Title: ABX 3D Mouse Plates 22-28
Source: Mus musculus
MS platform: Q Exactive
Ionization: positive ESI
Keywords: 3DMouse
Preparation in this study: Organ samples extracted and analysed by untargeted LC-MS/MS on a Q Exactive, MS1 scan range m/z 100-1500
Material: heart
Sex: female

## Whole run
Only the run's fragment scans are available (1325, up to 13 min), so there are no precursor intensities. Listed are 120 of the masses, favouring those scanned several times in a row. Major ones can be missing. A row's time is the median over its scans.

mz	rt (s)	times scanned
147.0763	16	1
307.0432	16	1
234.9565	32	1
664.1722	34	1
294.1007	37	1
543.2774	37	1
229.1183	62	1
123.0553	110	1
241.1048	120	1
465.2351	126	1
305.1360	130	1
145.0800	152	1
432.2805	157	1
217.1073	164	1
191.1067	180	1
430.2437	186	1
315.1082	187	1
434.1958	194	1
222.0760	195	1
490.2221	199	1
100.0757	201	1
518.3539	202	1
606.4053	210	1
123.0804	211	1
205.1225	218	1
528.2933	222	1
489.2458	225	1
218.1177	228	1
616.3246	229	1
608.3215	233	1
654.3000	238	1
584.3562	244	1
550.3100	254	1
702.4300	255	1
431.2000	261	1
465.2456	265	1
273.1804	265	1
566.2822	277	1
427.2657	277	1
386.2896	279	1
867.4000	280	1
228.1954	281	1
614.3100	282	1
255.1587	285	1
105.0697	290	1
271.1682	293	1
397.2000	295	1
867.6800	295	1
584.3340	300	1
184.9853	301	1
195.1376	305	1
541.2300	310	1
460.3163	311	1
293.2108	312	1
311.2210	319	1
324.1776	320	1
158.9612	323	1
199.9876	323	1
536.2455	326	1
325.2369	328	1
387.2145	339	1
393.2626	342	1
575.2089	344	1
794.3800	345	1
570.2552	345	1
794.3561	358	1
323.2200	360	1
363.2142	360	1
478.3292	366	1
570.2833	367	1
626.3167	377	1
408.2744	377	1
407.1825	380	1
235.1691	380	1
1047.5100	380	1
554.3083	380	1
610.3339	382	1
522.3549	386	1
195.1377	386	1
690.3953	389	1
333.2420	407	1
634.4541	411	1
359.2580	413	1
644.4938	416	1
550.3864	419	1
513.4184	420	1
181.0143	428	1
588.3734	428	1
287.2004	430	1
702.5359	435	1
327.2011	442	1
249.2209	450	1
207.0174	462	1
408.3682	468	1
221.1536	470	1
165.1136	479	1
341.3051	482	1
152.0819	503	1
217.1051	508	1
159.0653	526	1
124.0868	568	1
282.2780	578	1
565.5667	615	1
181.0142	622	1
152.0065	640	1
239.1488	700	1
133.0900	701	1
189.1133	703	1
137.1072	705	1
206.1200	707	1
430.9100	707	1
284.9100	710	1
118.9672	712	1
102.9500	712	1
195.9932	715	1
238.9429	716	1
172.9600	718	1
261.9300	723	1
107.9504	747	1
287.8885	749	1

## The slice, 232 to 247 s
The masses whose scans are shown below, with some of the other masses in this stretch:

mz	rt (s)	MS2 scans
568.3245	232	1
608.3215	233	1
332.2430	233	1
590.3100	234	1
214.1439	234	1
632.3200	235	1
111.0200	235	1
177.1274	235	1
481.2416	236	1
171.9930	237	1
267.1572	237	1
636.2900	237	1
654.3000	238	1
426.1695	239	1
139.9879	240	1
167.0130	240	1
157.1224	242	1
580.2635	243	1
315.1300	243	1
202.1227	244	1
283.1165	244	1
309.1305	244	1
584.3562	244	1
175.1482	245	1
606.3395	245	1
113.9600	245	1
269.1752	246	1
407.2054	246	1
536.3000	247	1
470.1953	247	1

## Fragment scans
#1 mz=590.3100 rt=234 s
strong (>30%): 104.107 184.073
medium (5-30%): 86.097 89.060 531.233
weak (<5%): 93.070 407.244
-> Best ion formula, uncertain: C28H49NO10P+. A better scan would help confirm this.
Peak assignments: 86.097 C5H12N+ | 89.060 C4H9O2+ | 93.070 C7H9+ | 104.107 C5H14NO+ | 184.073 C5H15NO4P+ | 407.244 C23H35O6+

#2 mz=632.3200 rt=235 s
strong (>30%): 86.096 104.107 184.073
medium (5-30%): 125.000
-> Small ions: 104.107 C5H14NO+, 86.096 C5H12N+. Often a marker: 104.107 (choline); isomers are possible.

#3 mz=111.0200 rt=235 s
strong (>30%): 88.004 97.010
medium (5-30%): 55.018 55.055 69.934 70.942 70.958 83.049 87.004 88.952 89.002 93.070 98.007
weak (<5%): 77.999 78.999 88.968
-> Small ions: 55.018 C3H3O+.

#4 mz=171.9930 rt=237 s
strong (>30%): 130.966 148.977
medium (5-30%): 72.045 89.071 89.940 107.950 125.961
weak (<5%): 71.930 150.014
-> Likely inorganic or metal-containing ion.

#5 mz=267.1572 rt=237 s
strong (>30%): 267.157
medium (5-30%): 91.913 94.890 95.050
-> Likely inorganic or metal-containing ion. A better scan would help confirm this.

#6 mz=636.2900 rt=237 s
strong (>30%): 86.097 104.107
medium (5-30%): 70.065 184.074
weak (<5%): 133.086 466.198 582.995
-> Best ion formula, uncertain: C30H48NNaO10P+. This ion alone may not settle the call.
Peak assignments: 70.065 C4H8N+ | 86.097 C5H12N+ | 104.107 C5H14NO+ | 133.086 C6H13O3+

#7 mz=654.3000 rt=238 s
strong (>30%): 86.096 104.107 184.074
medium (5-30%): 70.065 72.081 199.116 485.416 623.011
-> Small ions: 104.107 C5H14NO+, 86.096 C5H12N+, 72.081 C4H10N+, 70.065 C4H8N+. Often a marker: 104.107 (choline); isomers are possible.

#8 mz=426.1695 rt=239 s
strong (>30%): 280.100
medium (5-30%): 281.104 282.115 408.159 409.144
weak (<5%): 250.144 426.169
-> Best ion formula, uncertain: C19H28N3O6S+.
Possible structures for C19H27N3O6S [M+H]+ (probability): NC(CCC(=O)NC(CSCCCc1ccccc1)C(=O)NCC(=O)O)C(=O)O, p=0.18 | something else, p=0.82
Peak assignments: 250.144 C14H20NO3+ | 280.100 C14H18NO3S+ | 282.115 C14H20NO3S+ | 408.159 C19H26N3O5S+ (H2O lost) | 426.169 C19H28N3O6S+ precursor

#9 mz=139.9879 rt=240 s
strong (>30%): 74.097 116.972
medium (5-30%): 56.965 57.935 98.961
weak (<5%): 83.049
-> Likely inorganic or metal-containing ion. A better scan would help confirm this.

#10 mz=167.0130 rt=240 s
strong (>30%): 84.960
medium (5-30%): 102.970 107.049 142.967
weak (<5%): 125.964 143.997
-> Likely inorganic or metal-containing ion.

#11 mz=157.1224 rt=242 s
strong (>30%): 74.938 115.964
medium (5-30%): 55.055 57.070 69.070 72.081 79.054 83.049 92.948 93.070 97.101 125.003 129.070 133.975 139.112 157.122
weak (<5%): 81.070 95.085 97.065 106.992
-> Ion formula C9H17O2+; adduct and structure open. A better scan would help confirm this. Some main peaks are unassigned, so the spectrum may be mixed.

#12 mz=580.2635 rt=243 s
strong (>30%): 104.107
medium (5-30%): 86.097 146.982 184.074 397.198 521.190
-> Losses from the precursor: C3H9N to 521.190. Small ions: 104.107 C5H14NO+, 86.097 C5H12N+. Often a marker: 104.107 (choline); isomers are possible. Ranked ion formulas (unconfirmed): C27H44NNaO9P+ 0.31.

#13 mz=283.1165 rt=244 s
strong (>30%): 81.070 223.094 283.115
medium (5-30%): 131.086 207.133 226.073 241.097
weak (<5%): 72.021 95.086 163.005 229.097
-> Likely formula C12H20O6 ([M+Na]+, ion C12H20NaO6+).
Possible structures for C12H20O6 [M+Na]+ (probability): 2,2-bis(acetyloxymethyl)butyl acetate, CCC(COC(C)=O)(COC(C)=O)COC(C)=O, p=0.12 | 4,6-diacetyloxyhexyl acetate, CC(=O)OCCCC(CCOC(C)=O)OC(C)=O, p=0.11 | 4,5-diacetyloxyhexyl acetate, CC(=O)OCCCC(OC(C)=O)C(C)OC(C)=O, p=0.03 | something else, p=0.74
Peak assignments: 81.070 C6H9+ | 95.086 C7H11+ | 131.086 C10H11+ | 223.094 C10H16NaO4+ (C2H4O2 lost) | 283.115 C12H20NaO6+ precursor

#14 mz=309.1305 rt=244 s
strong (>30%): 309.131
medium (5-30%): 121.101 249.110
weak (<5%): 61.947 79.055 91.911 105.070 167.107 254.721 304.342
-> Best ion formula, uncertain: C14H22NaO6+.
Peak assignments: 79.055 C6H7+ | 105.070 C8H9+ | 121.101 C9H13+ | 167.107 C10H15O2+ | 249.110 C12H18NaO4+ (C2H4O2 lost) | 309.131 C14H22NaO6+ precursor

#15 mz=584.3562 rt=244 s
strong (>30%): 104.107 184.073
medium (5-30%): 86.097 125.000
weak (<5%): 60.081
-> Small ions: 104.107 C5H14NO+, 86.097 C5H12N+. Often a marker: 104.107 (choline); isomers are possible.

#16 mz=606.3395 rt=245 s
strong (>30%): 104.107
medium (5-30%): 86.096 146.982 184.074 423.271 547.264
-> Small ions: 104.107 C5H14NO+, 86.096 C5H12N+. Often a marker: 104.107 (choline); isomers are possible. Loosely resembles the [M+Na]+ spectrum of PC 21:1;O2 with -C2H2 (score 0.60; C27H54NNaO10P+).

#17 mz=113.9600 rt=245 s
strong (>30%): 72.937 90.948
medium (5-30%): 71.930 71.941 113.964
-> Likely inorganic or metal-containing ion.

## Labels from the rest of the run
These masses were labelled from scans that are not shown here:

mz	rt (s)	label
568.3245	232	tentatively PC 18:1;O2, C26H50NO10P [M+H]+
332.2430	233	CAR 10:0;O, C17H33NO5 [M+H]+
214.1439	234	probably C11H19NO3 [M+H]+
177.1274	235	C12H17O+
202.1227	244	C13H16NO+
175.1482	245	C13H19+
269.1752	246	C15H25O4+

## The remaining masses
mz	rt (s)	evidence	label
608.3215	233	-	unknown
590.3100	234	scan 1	tentatively C28H49NO10P+
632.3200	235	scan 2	unknown
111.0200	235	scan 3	unknown
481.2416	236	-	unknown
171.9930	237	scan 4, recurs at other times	probably an inorganic or metal-containing ion (perhaps background, or a peak's tail)
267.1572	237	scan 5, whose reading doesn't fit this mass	unknown
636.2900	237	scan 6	tentatively C30H48NNaO10P+
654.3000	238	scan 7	unknown
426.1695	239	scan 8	tentatively C19H28N3O6S+
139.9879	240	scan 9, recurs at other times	probably an inorganic or metal-containing ion (perhaps background, or a peak's tail)
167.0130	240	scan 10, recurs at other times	probably an inorganic or metal-containing ion (perhaps background, or a peak's tail)
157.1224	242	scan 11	probably C9H17O2+ (the spectrum may be mixed)
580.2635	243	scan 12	unknown
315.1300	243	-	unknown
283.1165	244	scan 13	probably C12H20O6 [M+Na]+
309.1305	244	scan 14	tentatively C14H22NaO6+
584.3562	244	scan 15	unknown
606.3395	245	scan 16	unknown
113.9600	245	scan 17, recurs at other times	probably an inorganic or metal-containing ion (perhaps background, or a peak's tail)
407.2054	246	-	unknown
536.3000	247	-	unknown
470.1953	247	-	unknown